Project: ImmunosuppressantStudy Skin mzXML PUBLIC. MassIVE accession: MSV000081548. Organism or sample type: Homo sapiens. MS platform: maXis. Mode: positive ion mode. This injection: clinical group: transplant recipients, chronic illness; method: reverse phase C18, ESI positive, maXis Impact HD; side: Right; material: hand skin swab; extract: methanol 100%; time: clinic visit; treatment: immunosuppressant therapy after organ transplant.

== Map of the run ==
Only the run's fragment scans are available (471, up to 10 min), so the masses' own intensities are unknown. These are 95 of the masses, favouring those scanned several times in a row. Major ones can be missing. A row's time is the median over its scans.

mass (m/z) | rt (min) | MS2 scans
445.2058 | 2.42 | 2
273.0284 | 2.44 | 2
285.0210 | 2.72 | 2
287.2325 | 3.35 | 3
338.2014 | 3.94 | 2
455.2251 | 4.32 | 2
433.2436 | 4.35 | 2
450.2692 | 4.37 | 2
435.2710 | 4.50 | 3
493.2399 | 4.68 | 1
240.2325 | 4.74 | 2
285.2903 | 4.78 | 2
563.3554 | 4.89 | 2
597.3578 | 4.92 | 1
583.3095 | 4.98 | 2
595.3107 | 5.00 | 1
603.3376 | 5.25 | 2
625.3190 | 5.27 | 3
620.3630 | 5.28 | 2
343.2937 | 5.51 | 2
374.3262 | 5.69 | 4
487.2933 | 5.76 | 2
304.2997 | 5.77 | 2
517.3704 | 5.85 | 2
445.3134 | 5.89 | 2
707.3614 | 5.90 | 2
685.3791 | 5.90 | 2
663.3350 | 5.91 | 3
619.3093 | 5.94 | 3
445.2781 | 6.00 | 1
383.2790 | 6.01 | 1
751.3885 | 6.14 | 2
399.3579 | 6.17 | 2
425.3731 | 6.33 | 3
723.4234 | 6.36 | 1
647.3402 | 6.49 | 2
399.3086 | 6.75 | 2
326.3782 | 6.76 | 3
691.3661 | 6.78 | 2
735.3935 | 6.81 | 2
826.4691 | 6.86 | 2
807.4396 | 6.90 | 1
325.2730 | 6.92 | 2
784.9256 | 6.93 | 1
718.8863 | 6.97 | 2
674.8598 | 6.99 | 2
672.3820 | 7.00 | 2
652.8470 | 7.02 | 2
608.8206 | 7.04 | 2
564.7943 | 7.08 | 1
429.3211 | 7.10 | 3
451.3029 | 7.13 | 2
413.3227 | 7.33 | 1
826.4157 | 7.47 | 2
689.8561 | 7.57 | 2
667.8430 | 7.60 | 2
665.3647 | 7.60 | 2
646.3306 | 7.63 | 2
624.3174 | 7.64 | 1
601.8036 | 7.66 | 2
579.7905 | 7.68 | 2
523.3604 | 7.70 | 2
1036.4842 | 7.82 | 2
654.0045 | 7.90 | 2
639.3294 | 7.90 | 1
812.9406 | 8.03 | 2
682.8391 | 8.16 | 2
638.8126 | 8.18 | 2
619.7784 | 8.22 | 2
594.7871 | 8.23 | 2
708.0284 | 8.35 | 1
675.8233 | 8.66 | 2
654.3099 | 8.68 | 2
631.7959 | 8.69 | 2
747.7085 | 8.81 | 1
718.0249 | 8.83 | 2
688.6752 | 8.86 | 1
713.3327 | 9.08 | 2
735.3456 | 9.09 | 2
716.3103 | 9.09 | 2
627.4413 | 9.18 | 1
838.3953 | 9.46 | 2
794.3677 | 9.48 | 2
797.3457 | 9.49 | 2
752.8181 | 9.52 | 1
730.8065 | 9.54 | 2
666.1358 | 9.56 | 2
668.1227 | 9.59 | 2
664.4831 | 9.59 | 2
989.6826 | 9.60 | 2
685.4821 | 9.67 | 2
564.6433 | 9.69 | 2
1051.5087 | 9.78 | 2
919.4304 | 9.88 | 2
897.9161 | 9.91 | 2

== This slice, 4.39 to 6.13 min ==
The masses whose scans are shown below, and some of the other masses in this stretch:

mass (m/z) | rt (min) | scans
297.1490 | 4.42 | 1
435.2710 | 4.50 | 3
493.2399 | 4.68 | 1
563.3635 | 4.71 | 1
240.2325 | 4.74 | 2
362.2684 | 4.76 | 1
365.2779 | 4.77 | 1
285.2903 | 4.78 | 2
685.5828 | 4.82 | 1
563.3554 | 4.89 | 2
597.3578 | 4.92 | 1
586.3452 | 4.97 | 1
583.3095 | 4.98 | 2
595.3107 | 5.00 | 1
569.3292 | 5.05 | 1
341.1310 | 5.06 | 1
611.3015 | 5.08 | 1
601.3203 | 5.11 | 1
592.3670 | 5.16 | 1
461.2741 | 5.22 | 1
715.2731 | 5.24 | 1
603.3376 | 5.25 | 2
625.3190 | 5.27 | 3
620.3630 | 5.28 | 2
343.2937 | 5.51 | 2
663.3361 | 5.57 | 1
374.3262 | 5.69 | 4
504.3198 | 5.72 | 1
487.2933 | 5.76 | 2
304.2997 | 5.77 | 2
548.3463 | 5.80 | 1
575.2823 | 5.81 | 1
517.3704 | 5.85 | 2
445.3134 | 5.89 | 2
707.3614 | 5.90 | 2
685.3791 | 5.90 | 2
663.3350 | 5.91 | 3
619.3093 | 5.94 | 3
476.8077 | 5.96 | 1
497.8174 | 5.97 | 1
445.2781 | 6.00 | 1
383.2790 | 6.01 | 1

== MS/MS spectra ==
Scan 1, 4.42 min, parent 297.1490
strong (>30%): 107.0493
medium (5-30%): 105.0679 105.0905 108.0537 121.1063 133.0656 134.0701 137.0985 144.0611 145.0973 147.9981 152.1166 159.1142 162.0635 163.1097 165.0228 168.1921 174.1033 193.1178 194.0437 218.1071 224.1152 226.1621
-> Likely formula C19H20O3 ([M+H]+, ion C19H21O3+).
Structure candidates for C19H20O3 [M+H]+, most likely first:
  Platyphyllenone, O=C(C=CCCc1ccc(O)cc1)CCc1ccc(O)cc1 0.18
  not listed 0.82
Peak assignments:
  105.0905 C5H13O2+
  107.0493 C7H7O+
  133.0656 C9H9O+

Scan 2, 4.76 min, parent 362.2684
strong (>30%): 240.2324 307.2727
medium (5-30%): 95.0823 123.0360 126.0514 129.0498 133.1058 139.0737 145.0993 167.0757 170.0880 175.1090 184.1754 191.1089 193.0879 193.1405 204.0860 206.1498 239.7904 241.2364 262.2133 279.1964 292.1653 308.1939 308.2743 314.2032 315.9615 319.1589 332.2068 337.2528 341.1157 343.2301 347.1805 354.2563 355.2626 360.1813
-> Ion formula C22H36NO3+; adduct and structure open. Much of the strong signal is not assigned to this ion.

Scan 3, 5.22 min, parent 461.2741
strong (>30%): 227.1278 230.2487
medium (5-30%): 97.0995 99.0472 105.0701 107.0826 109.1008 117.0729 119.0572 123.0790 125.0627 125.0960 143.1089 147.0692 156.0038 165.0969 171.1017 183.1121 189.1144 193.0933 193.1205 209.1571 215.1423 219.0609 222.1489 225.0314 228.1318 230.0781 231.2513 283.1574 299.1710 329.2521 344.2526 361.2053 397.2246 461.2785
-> Low-mass fragments fit 109.1008 C8H13+, 105.0701 C8H9+. No formula scored well. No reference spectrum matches.

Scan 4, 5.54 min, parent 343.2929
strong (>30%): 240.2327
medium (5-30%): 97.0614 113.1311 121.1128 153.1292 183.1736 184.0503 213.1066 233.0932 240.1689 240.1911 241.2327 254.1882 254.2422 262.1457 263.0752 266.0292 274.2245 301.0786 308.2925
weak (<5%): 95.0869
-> Ion formula C19H39N2O3+; adduct and structure open. A better scan would help confirm this.
Peak assignments:
  183.1736 C12H23O+
  240.2327 C15H30NO+

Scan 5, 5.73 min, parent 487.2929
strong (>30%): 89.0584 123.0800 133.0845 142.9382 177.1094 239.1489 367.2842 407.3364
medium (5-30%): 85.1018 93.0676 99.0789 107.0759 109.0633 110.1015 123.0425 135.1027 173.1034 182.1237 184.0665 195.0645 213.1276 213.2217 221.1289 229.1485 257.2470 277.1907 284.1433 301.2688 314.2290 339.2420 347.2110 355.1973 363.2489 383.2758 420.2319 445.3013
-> Ion formula probably C22H47O9S+. A better scan would help confirm this.

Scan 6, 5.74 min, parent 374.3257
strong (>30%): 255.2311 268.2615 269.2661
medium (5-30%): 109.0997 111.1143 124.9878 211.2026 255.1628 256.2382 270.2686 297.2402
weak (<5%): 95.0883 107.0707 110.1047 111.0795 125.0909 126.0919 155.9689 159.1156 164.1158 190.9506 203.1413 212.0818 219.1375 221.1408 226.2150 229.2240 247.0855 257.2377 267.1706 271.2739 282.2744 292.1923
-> Ion formula probably C21H44NO4+. A better scan would help confirm this.

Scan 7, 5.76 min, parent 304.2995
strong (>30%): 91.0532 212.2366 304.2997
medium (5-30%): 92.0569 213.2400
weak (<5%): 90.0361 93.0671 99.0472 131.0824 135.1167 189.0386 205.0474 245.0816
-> [M]+ of C21H38N; probably Benzododecinium, CCCCCCCCCCCC[N+](C)(C)Cc1ccccc1 or a near isomer. A better scan would help confirm this.
Peak assignments:
  212.2366 C14H30N+ loss of C7H8
  304.2997 C21H38N+ precursor

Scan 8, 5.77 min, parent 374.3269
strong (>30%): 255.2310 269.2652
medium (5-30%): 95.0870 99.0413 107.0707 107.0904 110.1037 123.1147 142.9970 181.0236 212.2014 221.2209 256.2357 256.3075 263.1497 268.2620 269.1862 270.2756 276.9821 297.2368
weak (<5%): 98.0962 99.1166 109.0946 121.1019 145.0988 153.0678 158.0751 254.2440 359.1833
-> Tentatively bis(2-hydroxyethyl)-methyl-(2-tetradecanoyloxyethyl)azanium, CCCCCCCCCCCCCC(=O)OCC[N+](C)(CCO)CCO or a related isomer (C21H44NO4, [M]+).
Peak assignments:
  98.0962 C6H12N+
  99.1166 C7H15+
  107.0707 C4H11O3+
  121.1019 C9H13+
  212.2014 C13H26NO+
  255.2310 C16H31O2+
  268.2620 C17H34NO+

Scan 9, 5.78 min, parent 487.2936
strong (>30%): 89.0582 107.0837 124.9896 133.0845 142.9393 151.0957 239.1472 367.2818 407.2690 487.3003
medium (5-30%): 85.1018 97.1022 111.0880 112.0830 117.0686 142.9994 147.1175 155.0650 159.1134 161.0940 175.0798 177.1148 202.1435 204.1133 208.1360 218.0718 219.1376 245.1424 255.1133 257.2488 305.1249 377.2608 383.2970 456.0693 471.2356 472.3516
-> Ion formula probably C22H47O9S+. A better scan would help confirm this.

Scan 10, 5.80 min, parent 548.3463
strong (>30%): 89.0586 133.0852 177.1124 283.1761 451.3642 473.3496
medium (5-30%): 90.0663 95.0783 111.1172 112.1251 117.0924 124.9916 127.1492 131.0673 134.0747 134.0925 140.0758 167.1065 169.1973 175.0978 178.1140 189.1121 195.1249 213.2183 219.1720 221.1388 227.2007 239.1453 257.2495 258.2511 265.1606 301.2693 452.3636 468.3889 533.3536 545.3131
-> Tentatively CCCCCCCCCCCCOCCOCCOCCOCCOCCOCCOS(=O)(=O)O or a related isomer (C24H50O10S, [M+NH4]+). Likely class: Organic sulfuric acids and derivatives. A better scan would help confirm this.
Peak assignments:
  111.1172 C8H15+
  167.1065 C10H15O2+
  189.1121 C9H17O4+
  195.1249 C11H17NO2+•
  221.1388 C10H21O5+
  227.2007 C14H27O2+
  239.1453 C14H23OS+
  265.1606 C16H25OS+
  283.1761 C12H27O7+
  451.3642 C24H51O7+ loss of H3NO3S

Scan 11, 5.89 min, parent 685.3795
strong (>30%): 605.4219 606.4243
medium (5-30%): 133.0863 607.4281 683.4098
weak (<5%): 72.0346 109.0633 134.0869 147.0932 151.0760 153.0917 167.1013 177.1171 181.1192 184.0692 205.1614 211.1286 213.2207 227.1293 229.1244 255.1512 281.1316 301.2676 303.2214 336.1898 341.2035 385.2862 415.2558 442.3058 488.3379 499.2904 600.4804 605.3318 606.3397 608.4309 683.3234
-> Likely formula C30H62O13S ([M+Na]+, ion C30H62NaO13S+). A better scan would help confirm this.
Structure candidates for C30H62O13S [M+Na]+, most likely first:
  CCCCCCCCCCCCOCCOCCOCCOCCOCCOCCOCCOCCOCCOS(=O)(=O)O 0.34
  not listed 0.66
Peak assignments:
  181.1192 C9H18NaO2+
  605.4219 C30H62NaO10+ loss of SO3

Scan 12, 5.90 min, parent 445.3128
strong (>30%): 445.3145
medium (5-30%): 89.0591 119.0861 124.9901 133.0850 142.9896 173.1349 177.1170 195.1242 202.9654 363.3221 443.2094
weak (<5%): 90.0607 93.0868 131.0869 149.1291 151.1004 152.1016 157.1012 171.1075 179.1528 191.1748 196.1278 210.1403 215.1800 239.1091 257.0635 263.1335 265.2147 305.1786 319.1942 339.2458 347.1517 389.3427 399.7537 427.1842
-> Ion formula probably C22H46NaO7+. Another ion of the same compound would help confirm this.

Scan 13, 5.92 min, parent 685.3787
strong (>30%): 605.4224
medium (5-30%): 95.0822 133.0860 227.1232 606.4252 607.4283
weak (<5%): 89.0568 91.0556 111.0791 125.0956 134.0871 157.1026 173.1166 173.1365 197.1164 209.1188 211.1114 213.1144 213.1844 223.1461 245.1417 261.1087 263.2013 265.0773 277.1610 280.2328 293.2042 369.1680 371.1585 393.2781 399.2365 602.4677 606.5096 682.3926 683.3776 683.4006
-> Likely formula C30H62O13S ([M+Na]+, ion C30H62NaO13S+). A better scan would help confirm this.
Structure candidates for C30H62O13S [M+Na]+, most likely first:
  CCCCCCCCCCCCOCCOCCOCCOCCOCCOCCOCCOCCOCCOS(=O)(=O)O 0.34
  not listed 0.66
Peak assignments:
  605.4224 C30H62NaO10+ loss of SO3

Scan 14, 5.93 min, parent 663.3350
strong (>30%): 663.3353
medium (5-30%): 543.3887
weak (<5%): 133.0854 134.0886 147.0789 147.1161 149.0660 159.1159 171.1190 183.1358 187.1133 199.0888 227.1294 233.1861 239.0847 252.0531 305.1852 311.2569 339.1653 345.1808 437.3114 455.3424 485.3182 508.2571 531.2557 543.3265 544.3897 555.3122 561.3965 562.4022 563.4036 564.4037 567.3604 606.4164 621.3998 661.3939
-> Low-mass fragments fit 147.1161 C11H15+. No formula scored well. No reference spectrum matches.

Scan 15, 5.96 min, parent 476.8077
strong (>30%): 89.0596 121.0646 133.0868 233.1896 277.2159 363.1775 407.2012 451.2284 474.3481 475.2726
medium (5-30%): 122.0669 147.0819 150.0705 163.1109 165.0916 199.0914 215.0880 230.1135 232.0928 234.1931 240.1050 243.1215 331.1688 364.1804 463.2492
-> Low-mass fragments fit 89.0596 C4H9O2+. Commonly read as 89.0596 (polyethylene glycol unit), though other structures fit. No formula scored well. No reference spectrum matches.

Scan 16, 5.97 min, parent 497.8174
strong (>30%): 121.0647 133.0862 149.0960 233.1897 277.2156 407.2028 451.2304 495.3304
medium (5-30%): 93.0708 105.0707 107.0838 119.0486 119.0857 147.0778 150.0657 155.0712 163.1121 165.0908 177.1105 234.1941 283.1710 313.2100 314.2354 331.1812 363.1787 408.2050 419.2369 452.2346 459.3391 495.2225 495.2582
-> Low-mass fragments fit 163.1121 C11H15O+, 155.0712 C8H11O3+, 119.0857 C9H11+, 105.0707 C8H9+, 93.0708 C7H9+. No formula scored well. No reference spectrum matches.

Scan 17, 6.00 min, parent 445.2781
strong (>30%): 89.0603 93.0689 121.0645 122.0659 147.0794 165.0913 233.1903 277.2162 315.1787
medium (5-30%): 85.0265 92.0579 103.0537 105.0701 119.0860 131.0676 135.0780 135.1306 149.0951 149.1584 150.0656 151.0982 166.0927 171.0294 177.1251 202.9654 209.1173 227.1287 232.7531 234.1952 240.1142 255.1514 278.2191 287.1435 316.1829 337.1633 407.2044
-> Low-mass fragments fit 119.0860 C9H11+, 105.0701 C8H9+, 103.0537 C8H7+, 89.0603 C4H9O2+. Commonly read as 89.0603 (polyethylene glycol unit), though other structures fit. No formula scored well. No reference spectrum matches.

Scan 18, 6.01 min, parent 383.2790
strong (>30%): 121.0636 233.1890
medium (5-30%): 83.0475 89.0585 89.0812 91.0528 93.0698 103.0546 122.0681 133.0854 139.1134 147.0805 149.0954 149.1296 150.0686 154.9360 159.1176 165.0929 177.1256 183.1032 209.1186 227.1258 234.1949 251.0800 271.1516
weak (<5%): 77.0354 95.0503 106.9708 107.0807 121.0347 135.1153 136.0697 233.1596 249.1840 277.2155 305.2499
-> Low-mass fragments fit 159.1176 C12H15+, 103.0546 C8H7+, 93.0698 C7H9+. No formula scored well. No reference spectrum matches.

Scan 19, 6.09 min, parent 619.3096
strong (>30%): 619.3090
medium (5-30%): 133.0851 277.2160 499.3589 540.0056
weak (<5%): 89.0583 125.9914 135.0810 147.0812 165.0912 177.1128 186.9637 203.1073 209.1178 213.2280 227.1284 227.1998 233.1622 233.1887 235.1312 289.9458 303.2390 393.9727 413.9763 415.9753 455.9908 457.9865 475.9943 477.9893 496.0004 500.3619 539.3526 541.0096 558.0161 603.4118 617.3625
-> Mass differences fit SO3 to 539.3526. Low-mass fragments fit 135.0810 C9H11O+. No formula scored well. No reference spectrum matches.

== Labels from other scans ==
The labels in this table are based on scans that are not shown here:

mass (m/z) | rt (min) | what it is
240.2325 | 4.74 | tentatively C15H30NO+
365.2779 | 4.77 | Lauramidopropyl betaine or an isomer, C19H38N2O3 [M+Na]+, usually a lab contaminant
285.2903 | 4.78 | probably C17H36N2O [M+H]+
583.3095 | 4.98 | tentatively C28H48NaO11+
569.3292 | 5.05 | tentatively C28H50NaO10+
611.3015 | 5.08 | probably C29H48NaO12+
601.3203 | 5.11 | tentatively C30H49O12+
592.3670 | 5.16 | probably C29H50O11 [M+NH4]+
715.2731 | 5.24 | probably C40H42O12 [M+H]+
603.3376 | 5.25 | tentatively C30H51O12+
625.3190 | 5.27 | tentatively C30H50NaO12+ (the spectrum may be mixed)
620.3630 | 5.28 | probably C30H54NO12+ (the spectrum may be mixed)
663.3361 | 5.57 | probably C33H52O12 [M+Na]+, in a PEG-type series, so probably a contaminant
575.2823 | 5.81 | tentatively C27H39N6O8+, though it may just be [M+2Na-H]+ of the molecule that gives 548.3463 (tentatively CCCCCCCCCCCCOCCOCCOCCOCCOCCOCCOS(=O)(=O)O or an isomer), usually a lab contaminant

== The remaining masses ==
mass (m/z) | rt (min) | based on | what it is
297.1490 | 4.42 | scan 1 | probably C19H20O3 [M+H]+
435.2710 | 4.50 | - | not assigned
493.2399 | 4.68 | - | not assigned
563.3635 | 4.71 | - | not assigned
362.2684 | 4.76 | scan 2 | probably C22H36NO3+ (the spectrum may be mixed)
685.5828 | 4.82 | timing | probably [2M+H]+ of the molecule that gives 365.2779 (Lauramidopropyl betaine or an isomer), usually a lab contaminant
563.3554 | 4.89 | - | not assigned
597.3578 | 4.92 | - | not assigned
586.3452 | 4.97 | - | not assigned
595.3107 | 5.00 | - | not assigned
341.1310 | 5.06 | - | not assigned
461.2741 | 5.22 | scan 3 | not assigned
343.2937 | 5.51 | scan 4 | probably C19H39N2O3+
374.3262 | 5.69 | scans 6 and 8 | tentatively bis(2-hydroxyethyl)-methyl-(2-tetradecanoyloxyethyl)azanium or an isomer, C21H44NO4 [M]+, usually a lab contaminant
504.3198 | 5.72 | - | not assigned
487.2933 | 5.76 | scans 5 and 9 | tentatively C22H47O9S+
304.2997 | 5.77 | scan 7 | likely Benzododecinium or an isomer, C21H38N [M]+, usually a lab contaminant
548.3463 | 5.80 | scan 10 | tentatively CCCCCCCCCCCCOCCOCCOCCOCCOCCOCCOS(=O)(=O)O or an isomer, C24H50O10S [M+NH4]+, usually a lab contaminant
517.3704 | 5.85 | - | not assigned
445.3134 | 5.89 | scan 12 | tentatively C22H46NaO7+
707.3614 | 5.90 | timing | probably [M+2Na-H]+ of the molecule that gives 685.3791 (C30H62O13S)
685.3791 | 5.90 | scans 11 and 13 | probably C30H62O13S [M+Na]+
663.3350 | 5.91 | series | likely a PEG-type polymer or detergent, in a series 44.026 Da apart in neutral mass
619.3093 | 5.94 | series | likely a PEG-type polymer or detergent, in a series 44.026 Da apart in neutral mass
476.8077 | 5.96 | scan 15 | not assigned
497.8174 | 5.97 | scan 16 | not assigned
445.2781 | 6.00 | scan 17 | not assigned
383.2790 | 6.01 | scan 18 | not assigned

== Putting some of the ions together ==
- At 4.77 min, 2 masses probably come from one molecule, Lauramidopropyl betaine or an isomer (C19H38N2O3), usually a lab contaminant: 365.2779 [M+Na]+ and 685.5828 [2M+H]+.
- At 5.90 min, 2 masses probably come from one molecule, C30H62O13S: 685.3791 [M+Na]+ and 707.3614 [M+2Na-H]+.